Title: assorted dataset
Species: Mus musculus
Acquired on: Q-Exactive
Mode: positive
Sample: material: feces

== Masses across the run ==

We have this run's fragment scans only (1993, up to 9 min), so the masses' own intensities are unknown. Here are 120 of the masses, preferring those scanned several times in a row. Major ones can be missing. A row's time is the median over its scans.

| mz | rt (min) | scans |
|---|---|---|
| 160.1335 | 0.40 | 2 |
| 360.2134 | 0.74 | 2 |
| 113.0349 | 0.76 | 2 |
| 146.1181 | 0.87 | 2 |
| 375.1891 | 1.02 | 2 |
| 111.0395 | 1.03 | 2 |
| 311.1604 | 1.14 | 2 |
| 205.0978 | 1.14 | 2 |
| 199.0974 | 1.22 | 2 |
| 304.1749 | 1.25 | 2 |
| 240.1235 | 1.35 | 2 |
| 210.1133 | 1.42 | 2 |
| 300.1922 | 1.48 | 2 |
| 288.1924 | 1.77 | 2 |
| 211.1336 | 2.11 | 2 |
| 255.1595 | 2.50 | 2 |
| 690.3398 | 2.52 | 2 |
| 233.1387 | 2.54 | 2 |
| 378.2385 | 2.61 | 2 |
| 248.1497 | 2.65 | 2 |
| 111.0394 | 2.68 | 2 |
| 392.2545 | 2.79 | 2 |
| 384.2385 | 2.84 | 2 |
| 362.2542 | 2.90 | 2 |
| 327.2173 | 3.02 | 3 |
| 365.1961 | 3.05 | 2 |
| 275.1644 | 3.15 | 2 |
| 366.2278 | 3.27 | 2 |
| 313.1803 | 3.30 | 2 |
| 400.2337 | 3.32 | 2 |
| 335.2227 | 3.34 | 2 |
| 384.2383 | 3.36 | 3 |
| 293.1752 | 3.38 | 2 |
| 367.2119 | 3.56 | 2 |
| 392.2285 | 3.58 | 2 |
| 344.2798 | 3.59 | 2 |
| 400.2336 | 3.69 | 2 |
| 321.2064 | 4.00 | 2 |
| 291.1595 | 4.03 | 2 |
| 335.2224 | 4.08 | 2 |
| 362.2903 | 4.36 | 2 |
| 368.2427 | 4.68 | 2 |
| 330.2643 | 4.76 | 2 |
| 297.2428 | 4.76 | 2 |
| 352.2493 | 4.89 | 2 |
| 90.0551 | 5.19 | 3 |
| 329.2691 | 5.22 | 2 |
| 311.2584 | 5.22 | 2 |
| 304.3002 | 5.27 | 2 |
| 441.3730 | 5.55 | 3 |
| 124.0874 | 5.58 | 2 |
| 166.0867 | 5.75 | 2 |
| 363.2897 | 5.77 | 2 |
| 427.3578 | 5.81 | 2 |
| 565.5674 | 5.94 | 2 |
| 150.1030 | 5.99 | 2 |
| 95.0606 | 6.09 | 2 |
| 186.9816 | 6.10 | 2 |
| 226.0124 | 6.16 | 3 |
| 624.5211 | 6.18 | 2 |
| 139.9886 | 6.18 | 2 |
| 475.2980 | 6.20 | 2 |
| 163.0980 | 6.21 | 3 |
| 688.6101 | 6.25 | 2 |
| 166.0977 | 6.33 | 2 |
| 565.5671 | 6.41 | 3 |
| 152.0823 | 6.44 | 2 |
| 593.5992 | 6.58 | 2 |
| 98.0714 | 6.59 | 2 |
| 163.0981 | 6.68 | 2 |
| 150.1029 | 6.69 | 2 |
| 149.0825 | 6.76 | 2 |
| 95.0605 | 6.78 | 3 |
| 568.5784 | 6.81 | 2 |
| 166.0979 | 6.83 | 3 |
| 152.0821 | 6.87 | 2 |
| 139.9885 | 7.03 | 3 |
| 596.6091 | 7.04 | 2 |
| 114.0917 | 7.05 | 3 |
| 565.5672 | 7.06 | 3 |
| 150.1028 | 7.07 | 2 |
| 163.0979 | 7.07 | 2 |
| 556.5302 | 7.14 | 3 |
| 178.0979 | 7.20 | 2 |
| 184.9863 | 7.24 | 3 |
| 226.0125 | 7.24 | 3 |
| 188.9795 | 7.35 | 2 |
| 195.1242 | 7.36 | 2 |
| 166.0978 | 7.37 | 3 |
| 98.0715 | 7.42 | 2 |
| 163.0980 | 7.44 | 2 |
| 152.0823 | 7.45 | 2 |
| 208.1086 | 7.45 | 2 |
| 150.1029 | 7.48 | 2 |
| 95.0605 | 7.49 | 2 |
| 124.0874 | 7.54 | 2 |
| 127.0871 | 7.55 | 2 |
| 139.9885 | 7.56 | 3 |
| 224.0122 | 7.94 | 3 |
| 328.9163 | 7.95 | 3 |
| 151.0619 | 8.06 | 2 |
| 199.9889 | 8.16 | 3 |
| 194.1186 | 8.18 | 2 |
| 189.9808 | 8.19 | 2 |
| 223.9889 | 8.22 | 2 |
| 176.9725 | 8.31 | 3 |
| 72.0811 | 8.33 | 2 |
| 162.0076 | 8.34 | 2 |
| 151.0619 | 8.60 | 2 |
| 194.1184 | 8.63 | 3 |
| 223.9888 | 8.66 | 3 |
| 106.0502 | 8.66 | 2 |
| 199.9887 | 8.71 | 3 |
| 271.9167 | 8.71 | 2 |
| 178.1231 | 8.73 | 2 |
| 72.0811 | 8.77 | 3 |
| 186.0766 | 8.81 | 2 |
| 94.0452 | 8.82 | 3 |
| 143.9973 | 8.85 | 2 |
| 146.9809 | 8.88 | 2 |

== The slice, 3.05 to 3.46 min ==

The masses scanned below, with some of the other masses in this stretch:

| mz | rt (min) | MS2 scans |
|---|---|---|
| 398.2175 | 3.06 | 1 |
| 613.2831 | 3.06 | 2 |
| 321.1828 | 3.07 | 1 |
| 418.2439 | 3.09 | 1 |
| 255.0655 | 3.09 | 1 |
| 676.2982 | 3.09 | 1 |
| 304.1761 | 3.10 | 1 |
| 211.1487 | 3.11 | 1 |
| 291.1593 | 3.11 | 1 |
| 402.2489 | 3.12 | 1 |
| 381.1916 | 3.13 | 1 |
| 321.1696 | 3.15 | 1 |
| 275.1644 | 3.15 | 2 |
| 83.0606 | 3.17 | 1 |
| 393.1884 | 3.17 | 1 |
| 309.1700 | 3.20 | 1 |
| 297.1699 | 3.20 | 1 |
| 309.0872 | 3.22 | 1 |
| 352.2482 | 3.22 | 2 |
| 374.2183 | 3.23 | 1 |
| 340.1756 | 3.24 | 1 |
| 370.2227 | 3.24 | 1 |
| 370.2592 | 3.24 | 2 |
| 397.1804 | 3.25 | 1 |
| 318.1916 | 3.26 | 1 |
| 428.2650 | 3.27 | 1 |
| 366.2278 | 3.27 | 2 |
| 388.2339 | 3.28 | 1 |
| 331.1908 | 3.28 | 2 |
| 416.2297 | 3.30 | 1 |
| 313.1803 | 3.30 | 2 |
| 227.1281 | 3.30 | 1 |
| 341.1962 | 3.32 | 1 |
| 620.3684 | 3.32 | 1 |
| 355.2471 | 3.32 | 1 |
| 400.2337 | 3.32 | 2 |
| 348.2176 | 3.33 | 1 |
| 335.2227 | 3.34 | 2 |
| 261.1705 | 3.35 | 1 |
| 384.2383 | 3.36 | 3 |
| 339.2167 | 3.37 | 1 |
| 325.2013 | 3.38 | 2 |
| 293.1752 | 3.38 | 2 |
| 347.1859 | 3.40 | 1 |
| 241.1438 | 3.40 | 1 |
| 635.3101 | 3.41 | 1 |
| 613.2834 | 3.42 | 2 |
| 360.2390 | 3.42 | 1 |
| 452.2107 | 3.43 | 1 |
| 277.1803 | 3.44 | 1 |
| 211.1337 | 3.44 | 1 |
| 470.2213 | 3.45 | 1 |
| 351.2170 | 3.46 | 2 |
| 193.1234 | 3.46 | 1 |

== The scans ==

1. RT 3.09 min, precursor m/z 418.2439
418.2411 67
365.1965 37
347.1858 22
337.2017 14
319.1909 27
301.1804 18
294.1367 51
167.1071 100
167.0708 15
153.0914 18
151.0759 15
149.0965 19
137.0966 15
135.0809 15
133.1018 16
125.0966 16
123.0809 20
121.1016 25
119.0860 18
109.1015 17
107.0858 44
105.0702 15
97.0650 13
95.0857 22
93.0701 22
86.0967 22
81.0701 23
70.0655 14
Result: By mass alone: 149.0965 C10H13O+, 137.0966 C9H13O+, 135.0809 C9H11O+, 125.0966 C8H13O+, 123.0809 C8H11O+, 119.0860 C9H11+, 109.1015 C8H13+, 107.0858 C8H11+, 105.0702 C8H9+, 97.0650 C6H9O+, 95.0857 C7H11+, 93.0701 C7H9+, 86.0967 C5H12N+, 81.0701 C6H9+, 70.0655 C4H8N+. No formula scored well. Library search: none.

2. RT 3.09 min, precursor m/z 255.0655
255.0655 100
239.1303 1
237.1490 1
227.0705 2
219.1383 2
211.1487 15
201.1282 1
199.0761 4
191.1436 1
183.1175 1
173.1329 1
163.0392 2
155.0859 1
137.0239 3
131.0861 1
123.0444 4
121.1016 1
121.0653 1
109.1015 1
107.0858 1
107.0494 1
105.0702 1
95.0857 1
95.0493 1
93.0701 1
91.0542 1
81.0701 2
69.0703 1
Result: Tentative composition C15H11O4+.

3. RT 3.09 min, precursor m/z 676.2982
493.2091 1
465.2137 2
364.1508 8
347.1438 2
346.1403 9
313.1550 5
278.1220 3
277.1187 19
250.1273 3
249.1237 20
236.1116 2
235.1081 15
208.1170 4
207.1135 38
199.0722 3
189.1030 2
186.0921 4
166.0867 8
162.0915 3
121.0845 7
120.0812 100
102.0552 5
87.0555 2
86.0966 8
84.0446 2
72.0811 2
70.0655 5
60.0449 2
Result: Ion C35H42N5O9+, likely [M+H]+ of C35H41N5O9; structure open. Confidence 0.99. Likely class: Carboxylic acids and derivatives.
Structure candidates for C35H41N5O9 [M+H]+, most likely first: NC(Cc1ccccc1)C(=O)NC(CCC(=O)O)C(=O)NC(CO)C(=O)NC(Cc1ccccc1)C(=O)NC(Cc1ccccc1)C(=O)O (in silico): 0.19; NC(CO)C(=O)NC(Cc1ccccc1)C(=O)NC(CCC(=O)O)C(=O)NC(Cc1ccccc1)C(=O)NC(Cc1ccccc1)C(=O)O (in silico): 0.03; other: 0.78
Annotated peaks: 364.1508 C17H22N3O6+; 346.1403 C17H20N3O5+; 313.1550 C18H21N2O3+; 277.1187 C14H17N2O4+; 249.1237 C13H17N2O3+; 235.1081 C12H15N2O3+; 207.1135 C11H15N2O2+; 186.0921 C12H12NO+; 166.0867 C9H12NO2+; 120.0812 C8H10N+; 102.0552 C4H8NO2+; 86.0966 C5H12N+; 70.0655 C4H8N+

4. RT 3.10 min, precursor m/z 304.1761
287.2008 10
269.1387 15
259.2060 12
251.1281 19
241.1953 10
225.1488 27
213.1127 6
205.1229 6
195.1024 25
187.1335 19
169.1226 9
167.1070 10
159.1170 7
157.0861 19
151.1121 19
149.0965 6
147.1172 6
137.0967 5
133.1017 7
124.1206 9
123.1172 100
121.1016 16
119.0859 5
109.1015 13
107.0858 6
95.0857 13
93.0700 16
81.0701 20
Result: Ion C14H26NO6+, likely [M+NH4]+ of C14H22O6; structure open. Confidence 0.95.
Annotated peaks: 269.1387 C14H21O5+; 251.1281 C14H19O4+; 225.1488 C13H21O3+; 213.1127 C11H17O4+; 205.1229 C13H17O2+; 195.1024 C11H15O3+; 187.1335 C10H19O3+; 169.1226 C10H17O2+; 167.1070 C10H15O2+; 159.1170 C12H15+; 157.0861 C8H13O3+; 151.1121 C10H15O+; 149.0965 C10H13O+; 147.1172 C11H15+; 137.0967 C9H13O+; 123.1172 C9H15+; 119.0859 C9H11+; 109.1015 C8H13+; 107.0858 C8H11+; 95.0857 C7H11+; 93.0700 C7H9+; 81.0701 C6H9+

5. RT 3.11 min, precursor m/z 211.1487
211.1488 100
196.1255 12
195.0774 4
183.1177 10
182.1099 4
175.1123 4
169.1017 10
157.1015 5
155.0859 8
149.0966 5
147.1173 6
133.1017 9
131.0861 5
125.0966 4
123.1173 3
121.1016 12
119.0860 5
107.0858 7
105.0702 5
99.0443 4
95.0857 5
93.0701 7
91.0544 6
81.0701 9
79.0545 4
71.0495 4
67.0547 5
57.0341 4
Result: Formula only (level 4): ion C16H19+; adduct uncertain.
Annotated peaks: 211.1488 precursor; 196.1255 C15H16+•; 183.1177 C14H15+; 182.1099 C14H14+•; 169.1017 C13H13+; 157.1015 C12H13+; 155.0859 C12H11+; 147.1173 C11H15+; 131.0861 C10H11+; 123.1173 C9H15+; 119.0860 C9H11+; 107.0858 C8H11+; 105.0702 C8H9+; 95.0857 C7H11+; 93.0701 C7H9+; 91.0544 C7H7+; 81.0701 C6H9+; 79.0545 C6H7+; 67.0547 C5H7+

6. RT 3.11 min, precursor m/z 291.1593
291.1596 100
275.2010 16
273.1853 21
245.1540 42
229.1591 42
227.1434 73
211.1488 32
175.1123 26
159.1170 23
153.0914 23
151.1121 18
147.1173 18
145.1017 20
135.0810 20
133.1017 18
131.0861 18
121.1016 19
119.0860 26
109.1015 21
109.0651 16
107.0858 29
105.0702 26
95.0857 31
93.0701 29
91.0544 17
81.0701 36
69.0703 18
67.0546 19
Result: Ion formula C17H23O4+; adduct and structure open. Confidence 0.99.
Annotated peaks: 291.1596 precursor; 245.1540 C16H21O2+; 229.1591 C16H21O+; 227.1434 C16H19O+; 211.1488 C16H19+; 175.1123 C12H15O+; 159.1170 C12H15+; 153.0914 C9H13O2+; 151.1121 C10H15O+; 147.1173 C11H15+; 145.1017 C11H13+; 135.0810 C9H11O+; 131.0861 C10H11+; 119.0860 C9H11+; 109.1015 C8H13+; 109.0651 C7H9O+; 107.0858 C8H11+; 105.0702 C8H9+; 95.0857 C7H11+; 93.0701 C7H9+; 91.0544 C7H7+; 81.0701 C6H9+; 69.0703 C5H9+; 67.0546 C5H7+

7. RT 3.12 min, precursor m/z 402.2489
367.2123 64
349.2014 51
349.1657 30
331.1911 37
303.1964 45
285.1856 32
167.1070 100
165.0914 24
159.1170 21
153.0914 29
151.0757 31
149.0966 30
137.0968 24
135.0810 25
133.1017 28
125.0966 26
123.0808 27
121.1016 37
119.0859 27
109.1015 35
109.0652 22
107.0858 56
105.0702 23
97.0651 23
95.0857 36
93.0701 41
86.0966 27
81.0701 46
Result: Ion formula C20H36NO7+; adduct and structure open. Confidence 0.94.
Annotated peaks: 367.2123 C20H31O6+; 349.2014 C20H29O5+; 331.1911 C20H27O4+; 303.1964 C19H27O3+; 285.1856 C19H25O2+; 167.1070 C10H15O2+; 165.0914 C10H13O2+; 159.1170 C12H15+; 153.0914 C9H13O2+; 151.0757 C9H11O2+; 149.0966 C10H13O+; 137.0968 C9H13O+; 135.0810 C9H11O+; 125.0966 C8H13O+; 123.0808 C8H11O+; 119.0859 C9H11+; 109.1015 C8H13+; 109.0652 C7H9O+; 107.0858 C8H11+; 105.0702 C8H9+; 97.0651 C6H9O+; 95.0857 C7H11+; 93.0701 C7H9+; 81.0701 C6H9+

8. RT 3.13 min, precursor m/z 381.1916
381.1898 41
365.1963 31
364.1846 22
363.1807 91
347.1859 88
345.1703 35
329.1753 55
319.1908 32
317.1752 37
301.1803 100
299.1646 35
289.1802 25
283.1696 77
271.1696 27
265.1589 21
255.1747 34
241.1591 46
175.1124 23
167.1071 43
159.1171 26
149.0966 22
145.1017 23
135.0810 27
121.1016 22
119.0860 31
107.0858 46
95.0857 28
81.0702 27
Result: Ion C20H29O7+, likely [M+H]+ of C20H28O7; structure open. Confidence 0.83.
Annotated peaks: 381.1898 precursor; 363.1807 C20H27O6+; 345.1703 C20H25O5+; 319.1908 C19H27O4+; 317.1752 C19H25O4+; 301.1803 C19H25O3+; 299.1646 C19H23O3+; 289.1802 C18H25O3+; 283.1696 C19H23O2+; 271.1696 C18H23O2+; 265.1589 C19H21O+; 255.1747 C18H23O+; 241.1591 C17H21O+; 175.1124 C12H15O+; 167.1071 C10H15O2+; 159.1171 C12H15+; 149.0966 C10H13O+; 145.1017 C11H13+; 135.0810 C9H11O+; 119.0860 C9H11+; 107.0858 C8H11+; 95.0857 C7H11+; 81.0702 C6H9+

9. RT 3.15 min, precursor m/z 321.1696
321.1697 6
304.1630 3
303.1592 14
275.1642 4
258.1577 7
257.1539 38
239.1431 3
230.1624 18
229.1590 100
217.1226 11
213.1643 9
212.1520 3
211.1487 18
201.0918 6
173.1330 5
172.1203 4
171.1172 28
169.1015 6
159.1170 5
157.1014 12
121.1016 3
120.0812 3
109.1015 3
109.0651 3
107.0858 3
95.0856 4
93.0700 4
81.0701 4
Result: Ion formula C18H25O5+; adduct and structure open. Confidence 1.00.
Annotated peaks: 321.1697 precursor; 303.1592 C18H23O4+; 257.1539 C17H21O2+; 229.1590 C16H21O+; 217.1226 C14H17O2+; 213.1643 C16H21+; 211.1487 C16H19+; 201.0918 C13H13O2+; 173.1330 C13H17+; 171.1172 C13H15+; 169.1015 C13H13+; 159.1170 C12H15+; 157.1014 C12H13+; 95.0856 C7H11+; 81.0701 C6H9+

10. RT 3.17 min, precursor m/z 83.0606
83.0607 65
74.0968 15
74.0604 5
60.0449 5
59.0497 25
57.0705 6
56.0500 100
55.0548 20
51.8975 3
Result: Tentatively Fomepizole, Cc1cn[nH]c1 (C4H6N2, [M+H]+). Confidence 0.63. Likely class: Azoles.
Structure candidates for C4H6N2 [M+H]+, most likely first: Fomepizole, Cc1cn[nH]c1: 0.63; 4-methylimidazole, Cc1cnc[nH]1: 0.06; other: 0.31
Annotated peaks: 83.0607 precursor; 56.0500 C3H6N+

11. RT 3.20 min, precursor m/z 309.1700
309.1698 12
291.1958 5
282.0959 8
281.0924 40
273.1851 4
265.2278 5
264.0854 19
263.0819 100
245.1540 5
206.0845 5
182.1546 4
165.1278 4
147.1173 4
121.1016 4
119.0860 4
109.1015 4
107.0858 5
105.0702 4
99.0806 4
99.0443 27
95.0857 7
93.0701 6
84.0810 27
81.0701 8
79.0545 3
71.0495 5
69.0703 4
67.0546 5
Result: By mass alone: 99.0443 C5H7O2+, 95.0857 C7H11+, 93.0701 C7H9+, 84.0810 C5H10N+, 81.0701 C6H9+. No formula scored well. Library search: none.

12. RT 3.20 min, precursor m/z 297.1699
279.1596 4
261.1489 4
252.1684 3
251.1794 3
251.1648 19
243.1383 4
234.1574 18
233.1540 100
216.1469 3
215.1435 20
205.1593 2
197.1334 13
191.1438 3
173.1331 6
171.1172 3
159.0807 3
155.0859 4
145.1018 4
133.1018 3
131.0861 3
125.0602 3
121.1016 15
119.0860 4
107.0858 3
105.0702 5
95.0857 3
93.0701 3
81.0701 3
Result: Ion C16H25O5+, likely [M+H]+ of C16H24O5; structure open. Confidence 0.91.
Annotated peaks: 261.1489 C16H21O3+; 251.1648 C15H23O3+; 243.1383 C16H19O2+; 233.1540 C15H21O2+; 215.1435 C15H19O+; 197.1334 C15H17+; 173.1331 C13H17+; 145.1018 C11H13+; 119.0860 C9H11+; 105.0702 C8H9+

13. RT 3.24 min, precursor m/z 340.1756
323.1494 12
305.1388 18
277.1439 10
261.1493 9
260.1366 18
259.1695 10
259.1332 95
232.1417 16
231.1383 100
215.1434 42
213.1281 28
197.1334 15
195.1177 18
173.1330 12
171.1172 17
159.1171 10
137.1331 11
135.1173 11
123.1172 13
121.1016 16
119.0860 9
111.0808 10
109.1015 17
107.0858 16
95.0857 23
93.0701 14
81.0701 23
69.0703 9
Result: Ion C17H26NO6+, likely [M+NH4]+ of C17H22O6; structure open. Confidence 0.95.
Annotated peaks: 323.1494 C17H23O6+; 305.1388 C17H21O5+; 277.1439 C16H21O4+; 261.1493 C16H21O3+; 259.1332 C16H19O3+; 231.1383 C15H19O2+; 215.1434 C15H19O+; 213.1281 C15H17O+; 197.1334 C15H17+; 195.1177 C15H15+; 173.1330 C13H17+; 171.1172 C13H15+; 159.1171 C12H15+; 137.1331 C10H17+; 135.1173 C10H15+; 123.1172 C9H15+; 119.0860 C9H11+; 111.0808 C7H11O+; 109.1015 C8H13+; 107.0858 C8H11+; 95.0857 C7H11+; 93.0701 C7H9+; 81.0701 C6H9+; 69.0703 C5H9+

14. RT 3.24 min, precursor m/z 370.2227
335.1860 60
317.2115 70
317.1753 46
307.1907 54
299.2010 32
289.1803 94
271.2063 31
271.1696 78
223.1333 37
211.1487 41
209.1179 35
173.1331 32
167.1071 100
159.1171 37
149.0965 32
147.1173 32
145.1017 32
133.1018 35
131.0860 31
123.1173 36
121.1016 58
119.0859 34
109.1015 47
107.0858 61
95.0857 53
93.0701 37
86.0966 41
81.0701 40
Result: Tentative composition C19H32NO6+. Confidence 0.80.
Annotated peaks: 335.1860 C19H27O5+; 317.1753 C19H25O4+; 307.1907 C18H27O4+; 289.1803 C18H25O3+; 271.1696 C18H23O2+; 223.1333 C13H19O3+; 211.1487 C16H19+; 209.1179 C12H17O3+; 173.1331 C13H17+; 167.1071 C10H15O2+; 159.1171 C12H15+; 149.0965 C10H13O+; 147.1173 C11H15+; 145.1017 C11H13+; 131.0860 C10H11+; 123.1173 C9H15+; 119.0859 C9H11+; 109.1015 C8H13+; 107.0858 C8H11+; 95.0857 C7H11+; 93.0701 C7H9+; 86.0966 C5H12N+; 81.0701 C6H9+

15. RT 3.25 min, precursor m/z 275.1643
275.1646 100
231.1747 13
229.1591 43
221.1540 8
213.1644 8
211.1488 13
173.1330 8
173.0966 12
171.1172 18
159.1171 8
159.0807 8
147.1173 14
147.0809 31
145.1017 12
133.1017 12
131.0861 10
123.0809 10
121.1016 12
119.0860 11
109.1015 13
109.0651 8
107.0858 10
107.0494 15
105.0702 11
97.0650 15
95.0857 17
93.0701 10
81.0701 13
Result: Ion formula C17H23O3+; adduct and structure open. Confidence 1.00.
Annotated peaks: 275.1646 precursor; 231.1747 C16H23O+; 229.1591 C16H21O+; 221.1540 C14H21O2+; 213.1644 C16H21+; 211.1488 C16H19+; 173.1330 C13H17+; 173.0966 C12H13O+; 171.1172 C13H15+; 159.1171 C12H15+; 159.0807 C11H11O+; 147.1173 C11H15+; 147.0809 C10H11O+; 145.1017 C11H13+; 131.0861 C10H11+; 123.0809 C8H11O+; 119.0860 C9H11+; 109.1015 C8H13+; 109.0651 C7H9O+; 107.0858 C8H11+; 107.0494 C7H7O+; 105.0702 C8H9+; 97.0650 C6H9O+; 95.0857 C7H11+; 93.0701 C7H9+; 81.0701 C6H9+

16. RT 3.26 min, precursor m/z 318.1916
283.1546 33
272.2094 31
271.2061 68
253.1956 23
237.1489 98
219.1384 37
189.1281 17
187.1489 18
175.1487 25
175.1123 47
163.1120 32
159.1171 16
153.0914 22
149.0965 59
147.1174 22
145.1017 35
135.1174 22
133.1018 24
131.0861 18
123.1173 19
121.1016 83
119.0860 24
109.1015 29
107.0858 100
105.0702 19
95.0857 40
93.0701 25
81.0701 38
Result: Ion C15H28NO6+, likely [M+NH4]+ of C15H24O6; structure open. Confidence 0.93.
Annotated peaks: 283.1546 C15H23O5+; 237.1489 C14H21O3+; 219.1384 C14H19O2+; 189.1281 C13H17O+; 187.1489 C14H19+; 175.1487 C13H19+; 175.1123 C12H15O+; 163.1120 C11H15O+; 159.1171 C12H15+; 153.0914 C9H13O2+; 149.0965 C10H13O+; 147.1174 C11H15+; 145.1017 C11H13+; 135.1174 C10H15+; 131.0861 C10H11+; 123.1173 C9H15+; 119.0860 C9H11+; 109.1015 C8H13+; 107.0858 C8H11+; 105.0702 C8H9+; 95.0857 C7H11+; 93.0701 C7H9+; 81.0701 C6H9+

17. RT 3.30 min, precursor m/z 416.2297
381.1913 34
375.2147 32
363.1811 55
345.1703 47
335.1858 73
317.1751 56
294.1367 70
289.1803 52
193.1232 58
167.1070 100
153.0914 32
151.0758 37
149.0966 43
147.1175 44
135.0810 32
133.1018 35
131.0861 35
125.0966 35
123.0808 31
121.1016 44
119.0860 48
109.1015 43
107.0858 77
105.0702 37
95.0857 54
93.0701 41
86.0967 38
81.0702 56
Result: Ion formula C20H34NO8+; adduct and structure open. Confidence 0.91.
Annotated peaks: 381.1913 C20H29O7+; 363.1811 C20H27O6+; 345.1703 C20H25O5+; 335.1858 C19H27O5+; 317.1751 C19H25O4+; 289.1803 C18H25O3+; 193.1232 C12H17O2+; 167.1070 C10H15O2+; 153.0914 C9H13O2+; 151.0758 C9H11O2+; 149.0966 C10H13O+; 147.1175 C11H15+; 135.0810 C9H11O+; 131.0861 C10H11+; 125.0966 C8H13O+; 123.0808 C8H11O+; 119.0860 C9H11+; 109.1015 C8H13+; 107.0858 C8H11+; 105.0702 C8H9+; 95.0857 C7H11+; 93.0701 C7H9+; 81.0702 C6H9+

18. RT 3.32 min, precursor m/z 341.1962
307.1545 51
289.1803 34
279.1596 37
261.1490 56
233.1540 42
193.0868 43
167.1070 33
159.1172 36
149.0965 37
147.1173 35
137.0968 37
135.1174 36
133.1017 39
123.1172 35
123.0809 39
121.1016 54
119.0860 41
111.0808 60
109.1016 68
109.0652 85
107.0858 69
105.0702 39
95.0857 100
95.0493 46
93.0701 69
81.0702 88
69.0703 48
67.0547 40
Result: By mass alone: 159.1172 C12H15+, 149.0965 C10H13O+, 147.1173 C11H15+, 137.0968 C9H13O+, 135.1174 C10H15+, 123.1172 C9H15+, 123.0809 C8H11O+, 119.0860 C9H11+, 111.0808 C7H11O+, 109.1016 C8H13+, 109.0652 C7H9O+, 107.0858 C8H11+, 105.0702 C8H9+, 95.0857 C7H11+, 95.0493 C6H7O+, 93.0701 C7H9+, 81.0702 C6H9+, 69.0703 C5H9+, 67.0547 C5H7+. No formula scored well. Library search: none.

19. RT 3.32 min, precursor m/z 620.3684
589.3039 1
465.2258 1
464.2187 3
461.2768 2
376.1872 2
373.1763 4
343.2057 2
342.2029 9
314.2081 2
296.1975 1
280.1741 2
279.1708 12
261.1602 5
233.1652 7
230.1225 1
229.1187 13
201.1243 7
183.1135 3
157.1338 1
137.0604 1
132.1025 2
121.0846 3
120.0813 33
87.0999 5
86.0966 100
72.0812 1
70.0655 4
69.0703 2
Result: Ion C31H50N5O8+, likely [M+H]+ of C31H49N5O8; structure open. Confidence 0.98. Likely class: Carboxylic acids and derivatives.
Annotated peaks: 373.1763 C20H25N2O5+; 342.2029 C16H28N3O5+; 279.1708 C15H23N2O3+; 261.1602 C15H21N2O2+; 233.1652 C14H21N2O+; 229.1187 C10H17N2O4+; 201.1243 C9H17N2O3+; 120.0813 C8H10N+; 86.0966 C5H12N+

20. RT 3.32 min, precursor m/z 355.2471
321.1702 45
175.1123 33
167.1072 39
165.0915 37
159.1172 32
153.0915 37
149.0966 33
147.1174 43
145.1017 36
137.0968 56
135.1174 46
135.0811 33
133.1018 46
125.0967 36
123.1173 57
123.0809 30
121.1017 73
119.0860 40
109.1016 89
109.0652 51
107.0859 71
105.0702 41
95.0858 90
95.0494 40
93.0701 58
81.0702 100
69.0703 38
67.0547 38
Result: Tentative composition C20H35O5+. Confidence 0.72.
Annotated peaks: 175.1123 C12H15O+; 167.1072 C10H15O2+; 165.0915 C10H13O2+; 159.1172 C12H15+; 153.0915 C9H13O2+; 149.0966 C10H13O+; 147.1174 C11H15+; 145.1017 C11H13+; 137.0968 C9H13O+; 135.1174 C10H15+; 135.0811 C9H11O+; 125.0967 C8H13O+; 123.1173 C9H15+; 123.0809 C8H11O+; 119.0860 C9H11+; 109.1016 C8H13+; 109.0652 C7H9O+; 107.0859 C8H11+; 105.0702 C8H9+; 95.0858 C7H11+; 95.0494 C6H7O+; 93.0701 C7H9+; 81.0702 C6H9+; 69.0703 C5H9+; 67.0547 C5H7+

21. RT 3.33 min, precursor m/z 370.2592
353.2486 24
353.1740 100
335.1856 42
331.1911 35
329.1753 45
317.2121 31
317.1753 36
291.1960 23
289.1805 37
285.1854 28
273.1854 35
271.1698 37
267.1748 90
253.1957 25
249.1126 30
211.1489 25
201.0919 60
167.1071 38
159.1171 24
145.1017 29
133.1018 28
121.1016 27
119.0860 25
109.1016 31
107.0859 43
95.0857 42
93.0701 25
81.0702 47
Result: Tentative composition C20H36NO5+. Confidence 0.78.
Annotated peaks: 317.2121 C20H29O3+; 291.1960 C18H27O3+; 289.1805 C18H25O3+; 285.1854 C19H25O2+; 273.1854 C18H25O2+; 271.1698 C18H23O2+; 267.1748 C19H23O+; 253.1957 C19H25+; 201.0919 C13H13O2+; 167.1071 C10H15O2+; 159.1171 C12H15+; 145.1017 C11H13+; 119.0860 C9H11+; 109.1016 C8H13+; 107.0859 C8H11+; 95.0857 C7H11+; 93.0701 C7H9+; 81.0702 C6H9+

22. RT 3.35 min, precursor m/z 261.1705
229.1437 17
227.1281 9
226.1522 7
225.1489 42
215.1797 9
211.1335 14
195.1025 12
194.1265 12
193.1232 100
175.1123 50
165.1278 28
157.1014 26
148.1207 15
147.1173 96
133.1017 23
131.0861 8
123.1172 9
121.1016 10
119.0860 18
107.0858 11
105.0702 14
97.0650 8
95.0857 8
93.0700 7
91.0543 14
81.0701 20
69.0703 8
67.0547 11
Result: Ion C13H25O5+, likely [M+H]+ of C13H24O5; structure open. Confidence 0.98.
Structure candidates for C13H24O5 [M+H]+, most likely first: COC(=O)CCCCCCCCC(O)CC(=O)O (in silico): 0.08; 3-methoxydodecanedioic acid, COC(CCCCCCCCC(=O)O)CC(=O)O: 0.04; other: 0.88
Annotated peaks: 229.1437 C12H21O4+; 227.1281 C12H19O4+; 225.1489 C13H21O3+; 211.1335 C12H19O3+; 195.1025 C11H15O3+; 193.1232 C12H17O2+; 175.1123 C12H15O+; 165.1278 C11H17O+; 157.1014 C12H13+; 147.1173 C11H15+; 131.0861 C10H11+; 123.1172 C9H15+; 119.0860 C9H11+; 107.0858 C8H11+; 105.0702 C8H9+; 97.0650 C6H9O+; 95.0857 C7H11+; 93.0700 C7H9+; 91.0543 C7H7+; 81.0701 C6H9+; 69.0703 C5H9+; 67.0547 C5H7+

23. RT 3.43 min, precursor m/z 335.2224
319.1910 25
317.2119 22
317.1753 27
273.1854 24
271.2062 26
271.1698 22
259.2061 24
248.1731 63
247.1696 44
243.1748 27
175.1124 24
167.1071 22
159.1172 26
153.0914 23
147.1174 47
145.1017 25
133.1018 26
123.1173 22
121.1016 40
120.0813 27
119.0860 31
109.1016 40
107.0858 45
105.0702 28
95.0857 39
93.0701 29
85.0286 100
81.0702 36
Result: Neutral losses: H2O to 317.2119, CH2O2 + H2O to 271.2062. By mass alone: 159.1172 C12H15+, 147.1174 C11H15+, 145.1017 C11H13+, 123.1173 C9H15+, 120.0813 C8H10N+, 119.0860 C9H11+, 109.1016 C8H13+, 107.0858 C8H11+, 105.0702 C8H9+, 95.0857 C7H11+, 93.0701 C7H9+, 85.0286 C4H5O2+, 81.0702 C6H9+. No formula scored well. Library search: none.

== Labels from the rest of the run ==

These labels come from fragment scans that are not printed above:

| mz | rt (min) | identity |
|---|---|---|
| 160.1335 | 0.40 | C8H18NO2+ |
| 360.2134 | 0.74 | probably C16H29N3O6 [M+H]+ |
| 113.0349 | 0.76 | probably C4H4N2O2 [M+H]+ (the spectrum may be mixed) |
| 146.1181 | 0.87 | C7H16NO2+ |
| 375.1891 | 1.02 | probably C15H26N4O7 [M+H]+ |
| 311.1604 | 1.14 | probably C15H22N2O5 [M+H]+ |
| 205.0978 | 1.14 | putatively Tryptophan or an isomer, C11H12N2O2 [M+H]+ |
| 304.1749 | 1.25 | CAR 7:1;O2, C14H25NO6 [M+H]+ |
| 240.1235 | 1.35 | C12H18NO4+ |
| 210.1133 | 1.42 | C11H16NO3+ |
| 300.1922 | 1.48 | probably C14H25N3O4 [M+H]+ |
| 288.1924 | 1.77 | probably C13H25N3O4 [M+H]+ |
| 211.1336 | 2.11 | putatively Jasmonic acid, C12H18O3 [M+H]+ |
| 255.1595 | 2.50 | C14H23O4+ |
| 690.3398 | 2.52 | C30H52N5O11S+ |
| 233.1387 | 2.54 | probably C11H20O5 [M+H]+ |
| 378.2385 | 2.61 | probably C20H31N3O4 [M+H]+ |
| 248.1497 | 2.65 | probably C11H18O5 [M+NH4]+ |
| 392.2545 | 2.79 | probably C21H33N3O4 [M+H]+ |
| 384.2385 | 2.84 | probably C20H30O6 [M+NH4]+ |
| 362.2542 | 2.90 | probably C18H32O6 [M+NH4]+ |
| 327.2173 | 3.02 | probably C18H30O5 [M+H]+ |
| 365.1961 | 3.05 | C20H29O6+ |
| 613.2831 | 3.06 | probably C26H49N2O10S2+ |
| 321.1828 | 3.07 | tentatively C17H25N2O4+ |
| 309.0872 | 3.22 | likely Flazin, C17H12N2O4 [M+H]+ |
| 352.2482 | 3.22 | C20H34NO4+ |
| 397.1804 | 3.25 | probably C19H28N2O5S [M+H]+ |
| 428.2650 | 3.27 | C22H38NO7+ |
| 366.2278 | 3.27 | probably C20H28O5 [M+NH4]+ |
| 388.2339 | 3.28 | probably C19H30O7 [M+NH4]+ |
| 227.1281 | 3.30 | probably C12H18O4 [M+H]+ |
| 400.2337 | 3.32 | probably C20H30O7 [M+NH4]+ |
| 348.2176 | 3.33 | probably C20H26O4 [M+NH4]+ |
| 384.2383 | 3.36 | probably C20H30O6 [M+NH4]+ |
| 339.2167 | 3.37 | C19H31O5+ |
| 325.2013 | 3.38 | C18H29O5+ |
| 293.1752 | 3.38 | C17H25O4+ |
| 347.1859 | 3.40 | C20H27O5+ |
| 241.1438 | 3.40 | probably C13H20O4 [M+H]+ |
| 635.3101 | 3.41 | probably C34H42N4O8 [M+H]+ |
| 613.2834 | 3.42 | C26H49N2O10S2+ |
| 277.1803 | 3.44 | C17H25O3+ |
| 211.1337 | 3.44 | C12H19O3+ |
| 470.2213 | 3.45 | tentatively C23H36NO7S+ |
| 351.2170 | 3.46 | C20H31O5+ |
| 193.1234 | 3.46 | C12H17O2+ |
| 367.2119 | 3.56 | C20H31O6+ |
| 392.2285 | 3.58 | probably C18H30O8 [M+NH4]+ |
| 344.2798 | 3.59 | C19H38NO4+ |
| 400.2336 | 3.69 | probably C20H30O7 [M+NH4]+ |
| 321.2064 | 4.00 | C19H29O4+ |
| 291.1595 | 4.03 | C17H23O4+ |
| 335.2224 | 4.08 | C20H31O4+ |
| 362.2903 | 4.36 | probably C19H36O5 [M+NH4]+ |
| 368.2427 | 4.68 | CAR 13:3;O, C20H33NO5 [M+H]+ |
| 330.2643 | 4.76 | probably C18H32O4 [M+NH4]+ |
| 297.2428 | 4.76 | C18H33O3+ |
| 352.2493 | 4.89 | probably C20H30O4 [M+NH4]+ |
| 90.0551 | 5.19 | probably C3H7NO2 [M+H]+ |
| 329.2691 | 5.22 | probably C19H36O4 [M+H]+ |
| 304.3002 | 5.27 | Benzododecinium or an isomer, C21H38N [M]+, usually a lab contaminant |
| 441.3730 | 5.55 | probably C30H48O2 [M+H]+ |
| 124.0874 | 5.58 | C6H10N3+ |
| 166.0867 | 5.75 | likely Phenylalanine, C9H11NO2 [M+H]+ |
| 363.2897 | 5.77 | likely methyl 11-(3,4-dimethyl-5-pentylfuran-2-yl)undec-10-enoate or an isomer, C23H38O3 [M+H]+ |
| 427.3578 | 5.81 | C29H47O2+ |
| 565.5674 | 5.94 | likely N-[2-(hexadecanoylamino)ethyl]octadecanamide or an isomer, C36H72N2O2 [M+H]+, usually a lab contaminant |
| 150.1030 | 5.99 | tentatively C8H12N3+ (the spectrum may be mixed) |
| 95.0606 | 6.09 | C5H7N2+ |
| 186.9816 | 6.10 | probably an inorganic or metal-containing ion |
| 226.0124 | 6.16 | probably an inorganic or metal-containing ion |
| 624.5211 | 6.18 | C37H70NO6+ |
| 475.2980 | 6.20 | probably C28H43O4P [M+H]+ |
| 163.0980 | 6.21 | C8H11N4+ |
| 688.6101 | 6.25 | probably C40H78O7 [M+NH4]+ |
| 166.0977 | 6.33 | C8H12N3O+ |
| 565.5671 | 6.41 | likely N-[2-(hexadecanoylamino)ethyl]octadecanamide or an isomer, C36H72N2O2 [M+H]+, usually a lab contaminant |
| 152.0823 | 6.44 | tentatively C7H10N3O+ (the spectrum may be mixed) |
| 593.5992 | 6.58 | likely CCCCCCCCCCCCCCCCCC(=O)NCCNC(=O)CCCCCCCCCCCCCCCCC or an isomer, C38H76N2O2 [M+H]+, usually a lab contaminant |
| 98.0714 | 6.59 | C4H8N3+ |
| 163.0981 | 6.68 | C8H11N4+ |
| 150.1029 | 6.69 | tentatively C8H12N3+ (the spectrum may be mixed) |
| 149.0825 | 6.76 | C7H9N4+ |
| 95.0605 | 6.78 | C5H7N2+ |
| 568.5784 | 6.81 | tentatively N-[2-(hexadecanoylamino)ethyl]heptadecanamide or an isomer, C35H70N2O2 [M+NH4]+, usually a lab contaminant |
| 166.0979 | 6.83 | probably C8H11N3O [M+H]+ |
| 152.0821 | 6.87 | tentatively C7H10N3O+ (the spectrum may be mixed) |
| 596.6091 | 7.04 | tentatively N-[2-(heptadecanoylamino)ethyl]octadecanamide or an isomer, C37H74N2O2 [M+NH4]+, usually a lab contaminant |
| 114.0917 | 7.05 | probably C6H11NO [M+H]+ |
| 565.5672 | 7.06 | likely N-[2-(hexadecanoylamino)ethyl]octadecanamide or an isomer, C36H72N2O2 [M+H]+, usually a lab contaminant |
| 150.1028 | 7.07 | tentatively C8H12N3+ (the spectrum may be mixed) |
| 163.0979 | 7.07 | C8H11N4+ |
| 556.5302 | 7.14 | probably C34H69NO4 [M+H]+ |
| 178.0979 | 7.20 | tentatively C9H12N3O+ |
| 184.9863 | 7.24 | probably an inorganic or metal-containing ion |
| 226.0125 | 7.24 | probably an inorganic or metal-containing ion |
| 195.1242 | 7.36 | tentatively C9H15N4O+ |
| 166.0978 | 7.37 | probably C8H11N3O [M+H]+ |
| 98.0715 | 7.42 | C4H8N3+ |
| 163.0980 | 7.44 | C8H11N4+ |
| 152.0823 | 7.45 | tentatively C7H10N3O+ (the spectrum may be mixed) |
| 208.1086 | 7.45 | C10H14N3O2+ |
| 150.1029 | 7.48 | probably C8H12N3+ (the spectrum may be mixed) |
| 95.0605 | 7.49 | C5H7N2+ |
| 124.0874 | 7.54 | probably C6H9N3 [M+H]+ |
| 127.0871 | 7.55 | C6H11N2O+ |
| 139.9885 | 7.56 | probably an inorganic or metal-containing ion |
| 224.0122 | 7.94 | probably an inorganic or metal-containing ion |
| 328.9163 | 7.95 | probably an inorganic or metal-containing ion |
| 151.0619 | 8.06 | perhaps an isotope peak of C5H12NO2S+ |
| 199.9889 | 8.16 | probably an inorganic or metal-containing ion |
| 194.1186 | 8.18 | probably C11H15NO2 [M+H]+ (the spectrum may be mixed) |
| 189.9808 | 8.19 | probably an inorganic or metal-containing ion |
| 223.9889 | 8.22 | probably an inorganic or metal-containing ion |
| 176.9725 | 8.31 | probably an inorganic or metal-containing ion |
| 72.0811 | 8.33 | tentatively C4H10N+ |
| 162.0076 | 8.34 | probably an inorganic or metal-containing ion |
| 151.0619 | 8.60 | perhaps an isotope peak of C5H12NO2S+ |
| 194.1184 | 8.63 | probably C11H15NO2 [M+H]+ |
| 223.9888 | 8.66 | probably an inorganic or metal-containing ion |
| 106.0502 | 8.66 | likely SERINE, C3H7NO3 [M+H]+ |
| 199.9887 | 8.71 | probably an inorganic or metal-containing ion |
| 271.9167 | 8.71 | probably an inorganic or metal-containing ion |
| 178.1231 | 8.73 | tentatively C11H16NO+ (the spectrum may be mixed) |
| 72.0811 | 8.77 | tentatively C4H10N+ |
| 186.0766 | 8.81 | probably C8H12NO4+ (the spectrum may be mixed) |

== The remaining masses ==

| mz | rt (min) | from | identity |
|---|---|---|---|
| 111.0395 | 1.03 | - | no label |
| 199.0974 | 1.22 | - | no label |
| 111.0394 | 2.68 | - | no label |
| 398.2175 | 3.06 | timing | probably [M+NH4]+ of the molecule that gives 381.1916 (C20H28O7) |
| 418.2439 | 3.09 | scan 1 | no label |
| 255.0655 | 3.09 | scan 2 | tentatively C15H11O4+ |
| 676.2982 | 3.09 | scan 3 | probably C35H41N5O9 [M+H]+ |
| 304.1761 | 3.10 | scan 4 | probably C14H22O6 [M+NH4]+ |
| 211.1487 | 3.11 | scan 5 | C16H19+ |
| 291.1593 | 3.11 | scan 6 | C17H23O4+ |
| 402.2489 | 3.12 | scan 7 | C20H36NO7+ |
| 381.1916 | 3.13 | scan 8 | probably C20H28O7 [M+H]+ |
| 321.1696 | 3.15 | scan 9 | C18H25O5+ |
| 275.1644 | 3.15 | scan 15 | C17H23O3+ |
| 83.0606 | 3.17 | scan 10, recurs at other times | tentatively Fomepizole, C4H6N2 [M+H]+ (perhaps background, or a peak's tail) |
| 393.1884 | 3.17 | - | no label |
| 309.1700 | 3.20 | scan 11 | no label |
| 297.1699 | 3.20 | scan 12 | probably C16H24O5 [M+H]+ |
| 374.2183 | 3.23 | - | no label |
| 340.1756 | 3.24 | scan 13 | probably C17H22O6 [M+NH4]+ |
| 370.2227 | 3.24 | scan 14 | tentatively C19H32NO6+ |
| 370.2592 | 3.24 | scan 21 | tentatively C20H36NO5+ |
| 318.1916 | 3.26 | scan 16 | probably C15H24O6 [M+NH4]+ |
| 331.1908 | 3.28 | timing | probably [M+H-H2O]+ of the molecule that gives 366.2278 (C20H28O5) |
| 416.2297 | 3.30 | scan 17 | C20H34NO8+ |
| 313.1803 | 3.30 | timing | probably [M+H-2H2O]+ of the molecule that gives 366.2278 (C20H28O5) |
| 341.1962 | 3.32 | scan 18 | no label |
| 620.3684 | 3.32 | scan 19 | probably C31H49N5O8 [M+H]+ |
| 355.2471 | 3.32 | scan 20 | tentatively C20H35O5+ |
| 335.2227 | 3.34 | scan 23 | no label |
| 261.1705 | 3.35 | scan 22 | probably C13H24O5 [M+H]+ |
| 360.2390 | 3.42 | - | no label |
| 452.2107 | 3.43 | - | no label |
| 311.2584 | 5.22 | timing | probably [M+H-H2O]+ of the molecule that gives 329.2691 (C19H36O4) |
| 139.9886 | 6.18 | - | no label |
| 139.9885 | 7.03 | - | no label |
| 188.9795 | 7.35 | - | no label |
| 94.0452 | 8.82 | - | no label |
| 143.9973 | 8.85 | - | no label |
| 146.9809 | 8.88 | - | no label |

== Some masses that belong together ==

- At 3.13 min, 2 masses probably come from one molecule, C20H28O7: 381.1916 [M+H]+ and 398.2175 [M+NH4]+.
- At 3.27 min, 3 masses probably come from one molecule, C20H28O5: 366.2278 [M+NH4]+, 331.1908 [M+H-H2O]+ and 313.1803 [M+H-2H2O]+.
- At 5.22 min, 2 masses probably come from one molecule, C19H36O4: 329.2691 [M+H]+ and 311.2584 [M+H-H2O]+.